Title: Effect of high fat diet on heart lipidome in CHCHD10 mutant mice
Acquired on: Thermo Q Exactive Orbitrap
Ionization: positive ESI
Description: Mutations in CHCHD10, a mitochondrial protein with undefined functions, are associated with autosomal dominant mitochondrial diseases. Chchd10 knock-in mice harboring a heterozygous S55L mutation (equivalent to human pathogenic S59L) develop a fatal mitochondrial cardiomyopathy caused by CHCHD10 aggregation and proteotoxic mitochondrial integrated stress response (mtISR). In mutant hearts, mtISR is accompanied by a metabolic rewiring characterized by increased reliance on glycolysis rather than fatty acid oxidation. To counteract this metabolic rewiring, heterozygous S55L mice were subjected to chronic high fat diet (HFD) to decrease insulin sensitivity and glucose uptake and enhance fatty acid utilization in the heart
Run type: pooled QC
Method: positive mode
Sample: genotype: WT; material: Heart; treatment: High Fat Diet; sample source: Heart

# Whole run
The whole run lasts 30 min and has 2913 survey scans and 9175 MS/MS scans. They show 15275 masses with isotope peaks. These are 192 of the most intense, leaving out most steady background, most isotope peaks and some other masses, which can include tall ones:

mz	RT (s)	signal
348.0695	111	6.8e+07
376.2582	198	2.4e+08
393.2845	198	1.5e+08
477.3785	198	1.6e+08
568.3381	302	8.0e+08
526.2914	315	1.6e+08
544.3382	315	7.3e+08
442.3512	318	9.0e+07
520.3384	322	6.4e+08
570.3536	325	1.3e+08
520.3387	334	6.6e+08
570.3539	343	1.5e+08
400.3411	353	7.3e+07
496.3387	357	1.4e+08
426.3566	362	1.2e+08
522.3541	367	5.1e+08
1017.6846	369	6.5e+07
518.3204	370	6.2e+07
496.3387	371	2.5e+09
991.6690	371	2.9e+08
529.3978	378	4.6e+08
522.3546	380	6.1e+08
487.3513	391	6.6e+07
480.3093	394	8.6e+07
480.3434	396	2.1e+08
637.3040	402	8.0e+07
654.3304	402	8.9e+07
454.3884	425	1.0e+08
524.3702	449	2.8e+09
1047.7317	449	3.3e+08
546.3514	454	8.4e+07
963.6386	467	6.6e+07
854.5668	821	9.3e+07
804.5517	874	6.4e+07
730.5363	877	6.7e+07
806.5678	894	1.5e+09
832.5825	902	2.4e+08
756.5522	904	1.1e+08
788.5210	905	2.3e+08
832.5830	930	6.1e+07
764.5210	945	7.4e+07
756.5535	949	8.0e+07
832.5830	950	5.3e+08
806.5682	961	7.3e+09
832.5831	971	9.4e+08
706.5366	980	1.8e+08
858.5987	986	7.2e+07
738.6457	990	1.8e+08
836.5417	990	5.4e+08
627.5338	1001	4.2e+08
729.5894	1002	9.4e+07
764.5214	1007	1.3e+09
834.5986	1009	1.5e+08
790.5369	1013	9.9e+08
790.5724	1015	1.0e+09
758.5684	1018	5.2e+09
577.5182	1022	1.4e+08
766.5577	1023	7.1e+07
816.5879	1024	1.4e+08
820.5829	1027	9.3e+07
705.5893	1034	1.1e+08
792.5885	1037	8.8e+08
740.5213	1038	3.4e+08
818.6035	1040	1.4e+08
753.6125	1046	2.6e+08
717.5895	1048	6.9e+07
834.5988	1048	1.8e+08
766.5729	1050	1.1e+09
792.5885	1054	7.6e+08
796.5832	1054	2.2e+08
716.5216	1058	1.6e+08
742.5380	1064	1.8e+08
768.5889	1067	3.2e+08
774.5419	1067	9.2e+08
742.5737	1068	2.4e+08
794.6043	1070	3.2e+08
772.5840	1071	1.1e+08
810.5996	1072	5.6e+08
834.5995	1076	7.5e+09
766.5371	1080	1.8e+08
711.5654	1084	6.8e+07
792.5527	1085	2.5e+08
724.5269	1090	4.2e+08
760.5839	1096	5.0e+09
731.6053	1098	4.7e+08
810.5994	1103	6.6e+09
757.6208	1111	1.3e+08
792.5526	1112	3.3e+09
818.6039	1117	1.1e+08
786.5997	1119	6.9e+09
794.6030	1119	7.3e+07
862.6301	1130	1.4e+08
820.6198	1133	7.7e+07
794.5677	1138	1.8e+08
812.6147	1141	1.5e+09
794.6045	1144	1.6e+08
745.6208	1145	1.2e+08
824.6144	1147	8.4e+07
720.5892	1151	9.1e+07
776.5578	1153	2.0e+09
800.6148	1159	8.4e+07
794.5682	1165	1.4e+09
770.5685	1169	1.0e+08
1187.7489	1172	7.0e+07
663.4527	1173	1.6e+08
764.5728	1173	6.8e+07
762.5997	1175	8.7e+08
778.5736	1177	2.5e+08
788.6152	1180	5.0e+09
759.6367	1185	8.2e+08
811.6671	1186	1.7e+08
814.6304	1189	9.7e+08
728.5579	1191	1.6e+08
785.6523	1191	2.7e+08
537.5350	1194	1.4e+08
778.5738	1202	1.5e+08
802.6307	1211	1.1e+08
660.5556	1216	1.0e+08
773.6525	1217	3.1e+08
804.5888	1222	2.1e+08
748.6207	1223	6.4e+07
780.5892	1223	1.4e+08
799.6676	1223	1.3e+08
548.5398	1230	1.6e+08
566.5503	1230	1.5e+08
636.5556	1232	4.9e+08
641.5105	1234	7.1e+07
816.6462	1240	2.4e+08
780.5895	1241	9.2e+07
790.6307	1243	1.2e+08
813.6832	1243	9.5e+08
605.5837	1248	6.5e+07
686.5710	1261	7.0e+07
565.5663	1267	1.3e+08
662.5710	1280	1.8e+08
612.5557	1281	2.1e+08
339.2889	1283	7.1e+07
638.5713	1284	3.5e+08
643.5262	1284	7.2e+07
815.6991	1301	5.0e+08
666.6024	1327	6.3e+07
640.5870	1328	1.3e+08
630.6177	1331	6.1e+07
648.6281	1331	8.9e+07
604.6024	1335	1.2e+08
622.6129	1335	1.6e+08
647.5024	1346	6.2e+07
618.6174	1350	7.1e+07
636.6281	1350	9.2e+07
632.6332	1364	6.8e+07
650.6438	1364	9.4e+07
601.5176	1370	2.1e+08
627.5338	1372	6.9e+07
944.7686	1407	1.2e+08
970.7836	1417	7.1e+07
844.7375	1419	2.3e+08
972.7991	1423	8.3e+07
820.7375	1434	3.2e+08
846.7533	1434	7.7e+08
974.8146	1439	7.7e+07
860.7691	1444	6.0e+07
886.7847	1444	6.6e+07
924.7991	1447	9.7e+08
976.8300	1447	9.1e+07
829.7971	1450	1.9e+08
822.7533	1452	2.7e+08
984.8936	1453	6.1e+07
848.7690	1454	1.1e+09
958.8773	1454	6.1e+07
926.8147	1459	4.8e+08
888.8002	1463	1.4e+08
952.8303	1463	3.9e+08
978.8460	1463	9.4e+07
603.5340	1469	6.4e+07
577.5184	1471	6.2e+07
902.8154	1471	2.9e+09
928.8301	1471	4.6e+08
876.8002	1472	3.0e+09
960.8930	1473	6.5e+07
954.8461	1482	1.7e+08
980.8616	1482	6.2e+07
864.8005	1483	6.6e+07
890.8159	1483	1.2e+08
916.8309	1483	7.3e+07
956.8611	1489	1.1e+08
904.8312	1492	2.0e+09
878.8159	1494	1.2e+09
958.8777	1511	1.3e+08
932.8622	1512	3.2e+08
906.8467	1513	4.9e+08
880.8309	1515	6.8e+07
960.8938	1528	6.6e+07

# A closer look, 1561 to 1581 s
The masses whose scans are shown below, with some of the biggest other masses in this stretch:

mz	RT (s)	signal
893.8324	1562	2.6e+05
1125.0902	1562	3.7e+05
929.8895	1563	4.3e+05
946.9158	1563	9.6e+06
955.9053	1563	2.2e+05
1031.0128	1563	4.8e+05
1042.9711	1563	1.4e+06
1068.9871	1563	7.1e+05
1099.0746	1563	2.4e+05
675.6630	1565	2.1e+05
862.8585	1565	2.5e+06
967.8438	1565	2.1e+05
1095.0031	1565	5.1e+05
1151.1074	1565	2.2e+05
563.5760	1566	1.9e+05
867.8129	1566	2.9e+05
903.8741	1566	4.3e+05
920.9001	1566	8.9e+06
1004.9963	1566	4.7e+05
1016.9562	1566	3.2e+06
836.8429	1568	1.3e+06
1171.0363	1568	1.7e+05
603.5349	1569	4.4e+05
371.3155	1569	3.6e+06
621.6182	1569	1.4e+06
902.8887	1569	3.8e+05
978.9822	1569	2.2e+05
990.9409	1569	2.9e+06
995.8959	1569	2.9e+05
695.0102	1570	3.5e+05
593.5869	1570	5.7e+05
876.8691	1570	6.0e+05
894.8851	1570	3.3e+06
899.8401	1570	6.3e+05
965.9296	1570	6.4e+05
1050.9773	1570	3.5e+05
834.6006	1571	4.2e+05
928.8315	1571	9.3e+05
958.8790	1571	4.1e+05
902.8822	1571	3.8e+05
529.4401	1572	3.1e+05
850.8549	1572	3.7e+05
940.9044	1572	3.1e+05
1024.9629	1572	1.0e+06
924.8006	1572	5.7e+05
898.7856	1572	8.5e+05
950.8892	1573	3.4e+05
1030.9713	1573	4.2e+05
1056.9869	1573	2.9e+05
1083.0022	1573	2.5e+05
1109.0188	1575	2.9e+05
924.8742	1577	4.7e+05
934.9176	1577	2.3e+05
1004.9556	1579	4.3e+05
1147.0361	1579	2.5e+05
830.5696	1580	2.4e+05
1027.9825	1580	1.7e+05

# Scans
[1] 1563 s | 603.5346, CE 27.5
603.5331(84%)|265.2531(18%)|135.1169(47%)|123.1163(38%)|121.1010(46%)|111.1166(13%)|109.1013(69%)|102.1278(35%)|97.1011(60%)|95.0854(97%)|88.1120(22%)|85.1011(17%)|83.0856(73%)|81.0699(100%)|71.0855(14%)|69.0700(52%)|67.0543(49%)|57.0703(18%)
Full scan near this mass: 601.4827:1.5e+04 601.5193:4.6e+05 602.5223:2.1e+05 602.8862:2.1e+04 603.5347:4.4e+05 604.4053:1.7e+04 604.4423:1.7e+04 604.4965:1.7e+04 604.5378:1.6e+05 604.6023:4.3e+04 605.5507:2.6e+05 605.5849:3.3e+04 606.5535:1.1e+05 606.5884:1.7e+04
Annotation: Likely formula C39H72O5 ([M+H-H2O]+, ion C39H71O4+). Confidence 0.91. Class: Glycerolipids.
Annotated peaks: 603.5331: precursor | 265.2531: C18H33O+ | 135.1169: C10H15+ | 123.1163: C9H15+ | 121.1010: C9H13+ | 111.1166: C8H15+ | 109.1013: C8H13+ | 97.1011: C7H13+ | 95.0854: C7H11+ | 85.1011: C6H13+ | 83.0856: C6H11+ | 81.0699: C6H9+ | 71.0855: C5H11+ | 69.0700: C5H9+ | 67.0543: C5H7+ | 57.0703: C4H9+

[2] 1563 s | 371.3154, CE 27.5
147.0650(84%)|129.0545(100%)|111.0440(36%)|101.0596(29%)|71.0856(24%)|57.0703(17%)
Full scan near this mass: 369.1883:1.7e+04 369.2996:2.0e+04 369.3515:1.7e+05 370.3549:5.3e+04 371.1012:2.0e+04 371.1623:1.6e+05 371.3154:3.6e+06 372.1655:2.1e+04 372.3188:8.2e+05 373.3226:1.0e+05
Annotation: Level 2: Di(2-ethylhexyl) adipate | C22H42O4 | [M+H]+ | CCCCC(CC)COC(=O)CCCCC(=O)OCC(CC)CCCC.
Annotated peaks: 147.0650: C6H11O4+ | 129.0545: C6H9O3+ | 111.0440: C6H7O2+ | 101.0596: C5H9O2+ | 71.0856: C5H11+ | 57.0703: C4H9+ from *CCCC

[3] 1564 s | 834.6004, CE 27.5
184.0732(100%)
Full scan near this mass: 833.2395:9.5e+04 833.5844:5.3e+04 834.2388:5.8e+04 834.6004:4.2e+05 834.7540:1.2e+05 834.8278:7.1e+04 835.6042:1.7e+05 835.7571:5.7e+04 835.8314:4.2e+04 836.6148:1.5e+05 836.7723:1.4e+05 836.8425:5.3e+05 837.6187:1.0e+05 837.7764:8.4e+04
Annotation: Lipid: PC 40:6 (C48H84NO8P, [M+H]+).

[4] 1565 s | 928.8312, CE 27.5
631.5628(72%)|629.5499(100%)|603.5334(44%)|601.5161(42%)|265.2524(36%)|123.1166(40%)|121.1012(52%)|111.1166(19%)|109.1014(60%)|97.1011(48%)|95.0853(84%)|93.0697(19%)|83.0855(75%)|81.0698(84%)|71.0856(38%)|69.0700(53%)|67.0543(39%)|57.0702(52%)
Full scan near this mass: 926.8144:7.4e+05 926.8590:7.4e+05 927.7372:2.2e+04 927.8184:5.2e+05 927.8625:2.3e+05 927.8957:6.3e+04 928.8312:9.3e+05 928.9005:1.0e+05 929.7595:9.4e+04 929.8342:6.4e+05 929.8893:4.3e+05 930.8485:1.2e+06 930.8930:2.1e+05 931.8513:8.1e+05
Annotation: triacylglycerol; TG 56:4; C59H106O6; [M+NH4]+.
Annotated peaks: 631.5628: C41H75O4+ | 629.5499: C41H73O4+ | 603.5334: C39H71O4+ | 601.5161: C39H69O4+ | 265.2524: C18H33O+ | 123.1166: C9H15+ | 121.1012: C9H13+ | 111.1166: C8H15+ | 109.1014: C8H13+ | 97.1011: C7H13+ | 95.0853: C7H11+ | 93.0697: C7H9+ | 83.0855: C6H11+ | 81.0698: C6H9+ | 71.0856: C5H11+ | 69.0700: C5H9+ | 67.0543: C5H7+ | 57.0702: C4H9+

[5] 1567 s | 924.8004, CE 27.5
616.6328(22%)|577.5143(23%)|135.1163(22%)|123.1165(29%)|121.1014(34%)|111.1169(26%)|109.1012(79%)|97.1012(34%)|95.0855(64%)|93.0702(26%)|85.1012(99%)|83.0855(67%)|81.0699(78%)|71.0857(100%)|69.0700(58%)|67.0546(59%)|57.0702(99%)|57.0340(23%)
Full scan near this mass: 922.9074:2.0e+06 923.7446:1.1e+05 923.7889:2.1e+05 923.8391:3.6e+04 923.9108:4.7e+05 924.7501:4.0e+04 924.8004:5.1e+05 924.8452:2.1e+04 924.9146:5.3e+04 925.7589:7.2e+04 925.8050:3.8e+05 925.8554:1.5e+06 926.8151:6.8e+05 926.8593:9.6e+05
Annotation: Ion formula probably C59H106NO6+.
Annotated peaks: 135.1163: C10H15+ | 123.1165: C9H15+ | 121.1014: C9H13+ | 111.1169: C8H15+ | 109.1012: C8H13+ | 97.1012: C7H13+ | 95.0855: C7H11+ | 93.0702: C7H9+ | 85.1012: C6H13+ | 83.0855: C6H11+ | 81.0699: C6H9+ | 71.0857: C5H11+ | 69.0700: C5H9+ | 67.0546: C5H7+ | 57.0702: C4H9+ | 57.0340: C3H5O+

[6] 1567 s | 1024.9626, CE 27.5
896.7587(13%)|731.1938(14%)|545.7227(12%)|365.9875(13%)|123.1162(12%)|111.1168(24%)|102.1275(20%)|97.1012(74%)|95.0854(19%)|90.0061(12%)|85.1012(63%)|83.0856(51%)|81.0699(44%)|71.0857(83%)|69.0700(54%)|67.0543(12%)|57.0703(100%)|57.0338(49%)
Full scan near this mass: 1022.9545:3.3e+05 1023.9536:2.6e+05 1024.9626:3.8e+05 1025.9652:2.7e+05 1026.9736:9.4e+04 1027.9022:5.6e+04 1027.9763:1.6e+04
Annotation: Ion formula C67H126NO5+; adduct and structure open. This ion alone may not settle the call. Confidence 0.98.
Annotated peaks: 123.1162: C9H15+ | 111.1168: C8H15+ | 102.1275: C6H16N+ | 97.1012: C7H13+ | 95.0854: C7H11+ | 85.1012: C6H13+ | 83.0856: C6H11+ | 81.0699: C6H9+ | 71.0857: C5H11+ | 69.0700: C5H9+ | 67.0543: C5H7+ | 57.0703: C4H9+ | 57.0338: C3H5O+

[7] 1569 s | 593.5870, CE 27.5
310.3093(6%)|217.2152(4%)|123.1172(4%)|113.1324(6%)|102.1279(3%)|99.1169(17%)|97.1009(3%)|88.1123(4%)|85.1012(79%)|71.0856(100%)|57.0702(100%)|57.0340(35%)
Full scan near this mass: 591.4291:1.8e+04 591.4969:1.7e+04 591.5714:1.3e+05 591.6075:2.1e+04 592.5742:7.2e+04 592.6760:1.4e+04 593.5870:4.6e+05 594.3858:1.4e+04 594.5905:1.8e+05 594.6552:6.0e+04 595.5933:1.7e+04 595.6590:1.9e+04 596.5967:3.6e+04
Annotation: C39H77O3+ fits the precursor's mass; [M+H]+ of C39H76O3. Structure not assigned.
Annotated peaks: 217.2152: C13H29O2+ | 123.1172: C9H15+ | 113.1324: C8H17+ | 99.1169: C7H15+ | 85.1012: C6H13+ | 71.0856: C5H11+ | 57.0702: C4H9+ | 57.0340: C3H5O+

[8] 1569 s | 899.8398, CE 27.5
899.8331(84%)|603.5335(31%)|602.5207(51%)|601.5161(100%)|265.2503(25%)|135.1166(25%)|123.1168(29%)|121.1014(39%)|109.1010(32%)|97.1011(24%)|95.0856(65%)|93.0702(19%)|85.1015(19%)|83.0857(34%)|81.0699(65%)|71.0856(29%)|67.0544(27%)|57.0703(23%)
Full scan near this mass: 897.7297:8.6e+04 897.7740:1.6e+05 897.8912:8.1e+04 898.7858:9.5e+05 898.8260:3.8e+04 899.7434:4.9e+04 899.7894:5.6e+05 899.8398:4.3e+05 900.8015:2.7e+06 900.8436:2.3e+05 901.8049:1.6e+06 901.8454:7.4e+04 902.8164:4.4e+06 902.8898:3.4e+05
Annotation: Fragments with one fitting formula: 135.1166 C10H15+, 123.1168 C9H15+, 121.1014 C9H13+, 109.1010 C8H13+, 97.1011 C7H13+, 95.0856 C7H11+, 93.0702 C7H9+, 85.1015 C6H13+, 83.0857 C6H11+, 81.0699 C6H9+, 71.0856 C5H11+, 67.0544 C5H7+, 57.0703 C4H9+. The spectrum may be mixed.

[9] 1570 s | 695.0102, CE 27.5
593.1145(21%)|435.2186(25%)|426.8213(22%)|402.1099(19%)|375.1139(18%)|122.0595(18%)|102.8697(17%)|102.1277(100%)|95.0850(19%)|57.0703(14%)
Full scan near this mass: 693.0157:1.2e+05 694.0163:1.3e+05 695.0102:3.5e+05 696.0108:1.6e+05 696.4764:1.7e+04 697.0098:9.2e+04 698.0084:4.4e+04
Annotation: Fragments with one fitting formula: 102.1277 C6H16N+, 95.0850 C7H11+, 57.0703 C4H9+.

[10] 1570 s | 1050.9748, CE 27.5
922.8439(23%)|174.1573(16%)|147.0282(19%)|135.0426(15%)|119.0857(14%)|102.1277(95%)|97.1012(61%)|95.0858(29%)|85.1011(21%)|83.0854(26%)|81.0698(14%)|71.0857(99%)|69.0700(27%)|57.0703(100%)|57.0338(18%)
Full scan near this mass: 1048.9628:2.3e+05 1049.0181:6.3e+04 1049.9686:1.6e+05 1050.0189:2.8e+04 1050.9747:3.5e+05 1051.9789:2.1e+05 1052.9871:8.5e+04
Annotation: Fragments with one fitting formula: 119.0857 C9H11+, 102.1277 C6H16N+, 97.1012 C7H13+, 95.0858 C7H11+, 85.1011 C6H13+, 83.0854 C6H11+, 81.0698 C6H9+, 71.0857 C5H11+, 69.0700 C5H9+, 57.0703 C4H9+, 57.0338 C3H5O+.

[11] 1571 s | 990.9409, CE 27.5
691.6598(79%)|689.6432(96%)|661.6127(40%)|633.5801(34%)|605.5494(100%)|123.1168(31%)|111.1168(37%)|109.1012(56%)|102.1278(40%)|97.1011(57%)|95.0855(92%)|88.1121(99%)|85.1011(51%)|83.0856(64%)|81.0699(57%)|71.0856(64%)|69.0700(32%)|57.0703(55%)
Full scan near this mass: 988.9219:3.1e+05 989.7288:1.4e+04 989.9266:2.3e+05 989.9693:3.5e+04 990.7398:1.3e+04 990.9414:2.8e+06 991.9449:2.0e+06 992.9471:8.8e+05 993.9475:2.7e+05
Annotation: Ion formula C63H124NO6+; adduct and structure open. Confidence 0.98.
Annotated peaks: 691.6598: C45H87O4+ | 689.6432: C45H85O4+ | 661.6127: C43H81O4+ | 633.5801: C41H77O4+ | 605.5494: C39H73O4+ | 123.1168: C9H15+ | 111.1168: C8H15+ | 109.1012: C8H13+ | 97.1011: C7H13+ | 95.0855: C7H11+ | 85.1011: C6H13+ | 83.0856: C6H11+ | 81.0699: C6H9+ | 71.0856: C5H11+ | 69.0700: C5H9+ | 57.0703: C4H9+

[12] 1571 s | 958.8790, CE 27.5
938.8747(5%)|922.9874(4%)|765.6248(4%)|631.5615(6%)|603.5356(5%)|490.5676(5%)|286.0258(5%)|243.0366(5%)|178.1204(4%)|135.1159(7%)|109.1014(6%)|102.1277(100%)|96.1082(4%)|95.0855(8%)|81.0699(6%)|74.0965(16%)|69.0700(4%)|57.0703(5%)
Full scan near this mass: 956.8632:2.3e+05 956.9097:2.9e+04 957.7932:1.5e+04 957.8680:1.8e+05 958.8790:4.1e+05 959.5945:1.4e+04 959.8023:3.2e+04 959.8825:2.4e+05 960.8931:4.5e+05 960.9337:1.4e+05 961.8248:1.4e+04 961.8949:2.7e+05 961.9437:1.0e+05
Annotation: Ion formula C61H116NO6+; adduct and structure open. Confidence 1.00.
Annotated peaks: 603.5356: C39H71O4+ | 135.1159: C10H15+ | 109.1014: C8H13+ | 95.0855: C7H11+ | 81.0699: C6H9+ | 69.0700: C5H9+ | 57.0703: C4H9+

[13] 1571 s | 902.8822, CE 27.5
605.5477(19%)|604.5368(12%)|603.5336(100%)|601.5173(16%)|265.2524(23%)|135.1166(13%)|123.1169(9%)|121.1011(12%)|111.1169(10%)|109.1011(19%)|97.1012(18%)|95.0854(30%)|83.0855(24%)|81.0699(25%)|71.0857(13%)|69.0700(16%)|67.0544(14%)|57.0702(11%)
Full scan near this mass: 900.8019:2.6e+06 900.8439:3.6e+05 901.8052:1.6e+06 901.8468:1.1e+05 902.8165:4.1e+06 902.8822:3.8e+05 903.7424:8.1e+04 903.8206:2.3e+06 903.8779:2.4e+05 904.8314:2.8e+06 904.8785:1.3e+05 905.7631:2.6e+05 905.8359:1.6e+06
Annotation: Fragments with one fitting formula: 135.1166 C10H15+, 123.1169 C9H15+, 121.1011 C9H13+, 111.1169 C8H15+, 109.1011 C8H13+, 97.1012 C7H13+, 95.0854 C7H11+, 83.0855 C6H11+, 81.0699 C6H9+, 71.0857 C5H11+, 69.0700 C5H9+, 67.0544 C5H7+, 57.0702 C4H9+. The spectrum may be mixed.

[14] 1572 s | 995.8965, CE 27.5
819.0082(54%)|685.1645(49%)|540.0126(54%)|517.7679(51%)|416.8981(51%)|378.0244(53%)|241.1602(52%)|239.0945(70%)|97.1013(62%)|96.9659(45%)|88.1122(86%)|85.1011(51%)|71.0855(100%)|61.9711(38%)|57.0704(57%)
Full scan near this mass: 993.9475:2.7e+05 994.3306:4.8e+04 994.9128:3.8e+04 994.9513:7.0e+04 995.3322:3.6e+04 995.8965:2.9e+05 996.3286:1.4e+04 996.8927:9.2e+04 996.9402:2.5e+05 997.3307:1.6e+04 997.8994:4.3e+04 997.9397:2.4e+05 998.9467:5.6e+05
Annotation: Ion formula C63H120NaO6+; adduct and structure open. This ion alone may not settle the call. Much of the strong signal is not assigned to this ion.

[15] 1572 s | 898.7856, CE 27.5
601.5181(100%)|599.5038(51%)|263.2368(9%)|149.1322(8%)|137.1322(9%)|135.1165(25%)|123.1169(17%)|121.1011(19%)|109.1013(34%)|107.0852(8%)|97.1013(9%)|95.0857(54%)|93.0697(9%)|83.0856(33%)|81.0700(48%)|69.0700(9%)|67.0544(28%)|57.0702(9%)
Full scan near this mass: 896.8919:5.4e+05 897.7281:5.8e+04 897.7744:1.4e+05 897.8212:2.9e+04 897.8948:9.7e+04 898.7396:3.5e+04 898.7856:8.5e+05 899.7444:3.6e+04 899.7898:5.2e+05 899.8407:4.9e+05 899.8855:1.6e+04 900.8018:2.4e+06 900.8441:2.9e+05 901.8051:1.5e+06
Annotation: Likely formula C57H100O6 ([M+NH4]+, ion C57H104NO6+). Confidence 0.94.
Annotated peaks: 601.5181: C39H69O4+ | 599.5038: C39H67O4+ | 263.2368: C18H31O+ | 149.1322: C11H17+ | 137.1322: C10H17+ | 135.1165: C10H15+ | 123.1169: C9H15+ | 121.1011: C9H13+ | 109.1013: C8H13+ | 107.0852: C8H11+ | 97.1013: C7H13+ | 95.0857: C7H11+ | 93.0697: C7H9+ | 83.0856: C6H11+ | 81.0700: C6H9+ | 69.0700: C5H9+ | 67.0544: C5H7+ | 57.0702: C4H9+

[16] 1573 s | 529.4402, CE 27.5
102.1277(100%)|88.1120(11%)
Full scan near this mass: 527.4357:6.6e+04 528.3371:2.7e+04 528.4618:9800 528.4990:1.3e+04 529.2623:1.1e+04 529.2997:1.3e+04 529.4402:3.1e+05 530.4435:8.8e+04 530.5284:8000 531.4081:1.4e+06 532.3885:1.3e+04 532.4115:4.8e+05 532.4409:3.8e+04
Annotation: Fragments with one fitting formula: 102.1277 C6H16N+, 88.1120 C5H14N+.

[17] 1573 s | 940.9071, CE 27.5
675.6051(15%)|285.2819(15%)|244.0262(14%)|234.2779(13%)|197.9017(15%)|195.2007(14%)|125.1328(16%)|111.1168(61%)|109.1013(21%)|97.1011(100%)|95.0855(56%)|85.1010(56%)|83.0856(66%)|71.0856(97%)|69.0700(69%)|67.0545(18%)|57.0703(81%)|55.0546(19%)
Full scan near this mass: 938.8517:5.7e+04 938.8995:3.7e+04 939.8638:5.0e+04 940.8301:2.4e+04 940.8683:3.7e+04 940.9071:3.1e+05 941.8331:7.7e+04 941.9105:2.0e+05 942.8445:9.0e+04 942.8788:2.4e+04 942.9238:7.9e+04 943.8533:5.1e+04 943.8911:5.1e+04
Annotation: Fragments with one fitting formula: 125.1328 C9H17+, 111.1168 C8H15+, 109.1013 C8H13+, 97.1011 C7H13+, 95.0855 C7H11+, 85.1010 C6H13+, 83.0856 C6H11+, 71.0856 C5H11+, 69.0700 C5H9+, 67.0545 C5H7+, 57.0703 C4H9+, 55.0546 C4H7+.

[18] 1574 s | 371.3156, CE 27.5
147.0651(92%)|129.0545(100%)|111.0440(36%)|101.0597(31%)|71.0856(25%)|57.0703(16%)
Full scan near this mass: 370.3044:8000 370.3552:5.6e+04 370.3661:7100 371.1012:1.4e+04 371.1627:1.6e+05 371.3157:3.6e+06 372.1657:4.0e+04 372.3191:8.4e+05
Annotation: C22H42O4, seen as [M+H]+. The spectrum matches Di(2-ethylhexyl) adipate, CCCCC(CC)COC(=O)CCCCC(=O)OCC(CC)CCCC (MSI level 2).
Annotated peaks: 147.0651: C6H11O4+ | 129.0545: C6H9O3+ | 111.0440: C6H7O2+ | 101.0597: C5H9O2+ | 71.0856: C5H11+ | 57.0703: C4H9+ from *CCCC

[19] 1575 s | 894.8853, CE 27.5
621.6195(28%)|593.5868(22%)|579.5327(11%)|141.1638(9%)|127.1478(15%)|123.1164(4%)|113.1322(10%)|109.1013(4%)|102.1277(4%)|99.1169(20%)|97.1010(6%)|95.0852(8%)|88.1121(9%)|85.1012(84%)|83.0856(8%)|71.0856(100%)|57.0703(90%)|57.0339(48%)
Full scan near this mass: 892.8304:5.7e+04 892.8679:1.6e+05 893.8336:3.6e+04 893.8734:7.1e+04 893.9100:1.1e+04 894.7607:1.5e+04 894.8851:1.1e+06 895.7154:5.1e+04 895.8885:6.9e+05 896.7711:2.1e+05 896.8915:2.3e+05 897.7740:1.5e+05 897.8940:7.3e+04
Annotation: Fragments with one fitting formula: 141.1638 C10H21+, 127.1478 C9H19+, 113.1322 C8H17+, 99.1169 C7H15+, 97.1010 C7H13+, 95.0852 C7H11+, 88.1121 C5H14N+, 85.1012 C6H13+, 83.0856 C6H11+, 71.0856 C5H11+, 57.0703 C4H9+, 57.0339 C3H5O+.

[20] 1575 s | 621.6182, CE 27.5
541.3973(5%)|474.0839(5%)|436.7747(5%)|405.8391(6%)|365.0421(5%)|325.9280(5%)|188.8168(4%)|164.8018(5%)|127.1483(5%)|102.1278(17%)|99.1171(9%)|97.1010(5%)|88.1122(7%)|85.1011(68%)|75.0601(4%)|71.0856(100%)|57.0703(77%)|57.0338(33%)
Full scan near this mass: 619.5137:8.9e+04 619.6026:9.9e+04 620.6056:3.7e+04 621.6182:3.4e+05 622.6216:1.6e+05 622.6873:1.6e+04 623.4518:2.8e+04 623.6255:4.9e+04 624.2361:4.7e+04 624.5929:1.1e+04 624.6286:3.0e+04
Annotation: Fragments with one fitting formula: 127.1483 C9H19+, 102.1278 C6H16N+, 99.1171 C7H15+, 97.1010 C7H13+, 88.1122 C5H14N+, 85.1011 C6H13+, 71.0856 C5H11+, 57.0703 C4H9+, 57.0338 C3H5O+.

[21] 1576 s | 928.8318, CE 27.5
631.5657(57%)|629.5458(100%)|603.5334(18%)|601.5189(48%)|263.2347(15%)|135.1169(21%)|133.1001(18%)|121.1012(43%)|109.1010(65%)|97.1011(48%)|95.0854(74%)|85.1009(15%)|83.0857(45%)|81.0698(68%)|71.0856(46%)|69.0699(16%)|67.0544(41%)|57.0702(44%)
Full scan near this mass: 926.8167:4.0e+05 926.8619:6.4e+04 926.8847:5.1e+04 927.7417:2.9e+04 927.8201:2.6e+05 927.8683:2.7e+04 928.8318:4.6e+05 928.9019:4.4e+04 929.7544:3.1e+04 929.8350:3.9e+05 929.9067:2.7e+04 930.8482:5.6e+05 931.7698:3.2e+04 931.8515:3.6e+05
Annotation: triacylglycerol; TG 56:4; C59H106O6; [M+NH4]+.
Annotated peaks: 631.5657: C41H75O4+ | 603.5334: C39H71O4+ | 601.5189: C39H69O4+ | 135.1169: C10H15+ | 133.1001: C10H13+ | 121.1012: C9H13+ | 109.1010: C8H13+ | 97.1011: C7H13+ | 95.0854: C7H11+ | 85.1009: C6H13+ | 83.0857: C6H11+ | 81.0698: C6H9+ | 71.0856: C5H11+ | 69.0699: C5H9+ | 67.0544: C5H7+ | 57.0702: C4H9+

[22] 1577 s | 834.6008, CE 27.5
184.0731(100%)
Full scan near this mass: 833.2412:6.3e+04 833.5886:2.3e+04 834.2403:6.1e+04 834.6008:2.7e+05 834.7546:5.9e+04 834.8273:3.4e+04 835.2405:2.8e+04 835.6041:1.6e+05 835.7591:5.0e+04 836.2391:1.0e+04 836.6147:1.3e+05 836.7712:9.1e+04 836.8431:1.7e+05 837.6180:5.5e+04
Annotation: [M+H]+ of PC 40:6, C48H84NO8P (rule-based lipid annotation).

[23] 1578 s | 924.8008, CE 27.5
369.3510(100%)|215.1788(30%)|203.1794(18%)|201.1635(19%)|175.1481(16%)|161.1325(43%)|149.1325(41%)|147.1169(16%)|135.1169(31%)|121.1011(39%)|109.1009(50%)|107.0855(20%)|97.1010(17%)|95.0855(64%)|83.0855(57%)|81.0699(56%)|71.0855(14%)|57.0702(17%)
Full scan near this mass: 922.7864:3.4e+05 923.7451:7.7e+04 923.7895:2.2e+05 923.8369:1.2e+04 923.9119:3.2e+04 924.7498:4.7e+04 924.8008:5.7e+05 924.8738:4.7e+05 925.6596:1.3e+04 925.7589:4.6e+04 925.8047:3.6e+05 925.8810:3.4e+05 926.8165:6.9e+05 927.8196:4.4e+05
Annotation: Likely formula C59H102O6 ([M+NH4]+, ion C59H106NO6+). Confidence 0.81.
Annotated peaks: 369.3510: C27H45+ | 215.1788: C16H23+ | 203.1794: C15H23+ | 201.1635: C15H21+ | 175.1481: C13H19+ | 161.1325: C12H17+ | 149.1325: C11H17+ | 147.1169: C11H15+ | 135.1169: C10H15+ | 121.1011: C9H13+ | 109.1009: C8H13+ | 107.0855: C8H11+ | 97.1010: C7H13+ | 95.0855: C7H11+ | 83.0855: C6H11+ | 81.0699: C6H9+ | 71.0855: C5H11+ | 57.0702: C4H9+

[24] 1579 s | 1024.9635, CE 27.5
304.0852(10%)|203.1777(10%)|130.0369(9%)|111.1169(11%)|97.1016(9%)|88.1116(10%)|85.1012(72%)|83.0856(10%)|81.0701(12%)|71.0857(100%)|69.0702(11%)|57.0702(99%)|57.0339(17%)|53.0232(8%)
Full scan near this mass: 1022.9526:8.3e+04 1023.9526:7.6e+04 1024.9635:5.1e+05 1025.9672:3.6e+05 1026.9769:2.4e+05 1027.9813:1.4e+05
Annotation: Ion formula probably C67H126NO5+. This ion alone may not settle the call. Confidence 0.63.
Annotated peaks: 111.1169: C8H15+ | 97.1016: C7H13+ | 88.1116: C5H14N+ | 85.1012: C6H13+ | 83.0856: C6H11+ | 81.0701: C6H9+ | 71.0857: C5H11+ | 69.0702: C5H9+ | 57.0702: C4H9+ | 57.0339: C3H5O+

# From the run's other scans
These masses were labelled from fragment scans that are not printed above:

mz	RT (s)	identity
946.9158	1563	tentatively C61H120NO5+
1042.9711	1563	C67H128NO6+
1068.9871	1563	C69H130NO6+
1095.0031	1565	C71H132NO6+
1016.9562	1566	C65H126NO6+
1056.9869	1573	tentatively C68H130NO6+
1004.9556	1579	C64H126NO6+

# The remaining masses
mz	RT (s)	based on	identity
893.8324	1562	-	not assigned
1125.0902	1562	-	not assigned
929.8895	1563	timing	probably [M+H]+ of the molecule that gives 946.9158 (tentatively C61H116O5)
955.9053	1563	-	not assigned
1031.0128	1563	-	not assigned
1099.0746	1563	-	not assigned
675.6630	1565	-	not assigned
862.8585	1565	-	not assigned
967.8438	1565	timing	probably [M+K]+ of the molecule that gives 946.9158 (tentatively C61H116O5)
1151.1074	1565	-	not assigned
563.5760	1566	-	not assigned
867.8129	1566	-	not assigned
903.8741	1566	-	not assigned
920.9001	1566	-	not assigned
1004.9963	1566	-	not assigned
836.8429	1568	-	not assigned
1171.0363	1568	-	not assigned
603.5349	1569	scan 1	probably C39H72O5 [M+H-H2O]+
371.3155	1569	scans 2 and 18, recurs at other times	putatively Di(2-ethylhexyl) adipate, C22H42O4 [M+H]+, usually a lab contaminant (perhaps background, or a peak's tail)
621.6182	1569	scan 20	not assigned
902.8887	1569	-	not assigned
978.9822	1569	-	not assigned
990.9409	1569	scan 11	C63H124NO6+
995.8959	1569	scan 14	probably C63H120NaO6+ (the spectrum may be mixed)
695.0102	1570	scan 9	not assigned
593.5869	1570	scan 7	probably C39H76O3 [M+H]+
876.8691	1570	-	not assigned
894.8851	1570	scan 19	not assigned
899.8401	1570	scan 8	not assigned
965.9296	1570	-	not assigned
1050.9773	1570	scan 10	not assigned
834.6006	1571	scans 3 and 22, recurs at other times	PC 40:6, C48H84NO8P [M+H]+ (perhaps background, or a peak's tail)
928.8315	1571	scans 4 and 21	TG 56:4, C59H106O6 [M+NH4]+
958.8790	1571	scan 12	C61H116NO6+
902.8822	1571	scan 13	not assigned
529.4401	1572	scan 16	not assigned
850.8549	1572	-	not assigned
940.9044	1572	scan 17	not assigned
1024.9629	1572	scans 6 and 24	probably C67H126NO5+
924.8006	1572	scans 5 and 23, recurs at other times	probably C59H102O6 [M+NH4]+ (perhaps background, or a peak's tail)
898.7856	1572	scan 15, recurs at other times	probably C57H100O6 [M+NH4]+ (perhaps background, or a peak's tail)
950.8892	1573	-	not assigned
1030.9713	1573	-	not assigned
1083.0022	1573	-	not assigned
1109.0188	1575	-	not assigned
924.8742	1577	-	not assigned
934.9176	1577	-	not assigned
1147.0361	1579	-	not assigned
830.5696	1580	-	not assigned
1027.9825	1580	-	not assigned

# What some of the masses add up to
- At 1563 s, 3 masses probably come from one molecule, C61H116O5: 946.9158 [M+NH4]+, 929.8895 [M+H]+ and 967.8438 [M+K]+.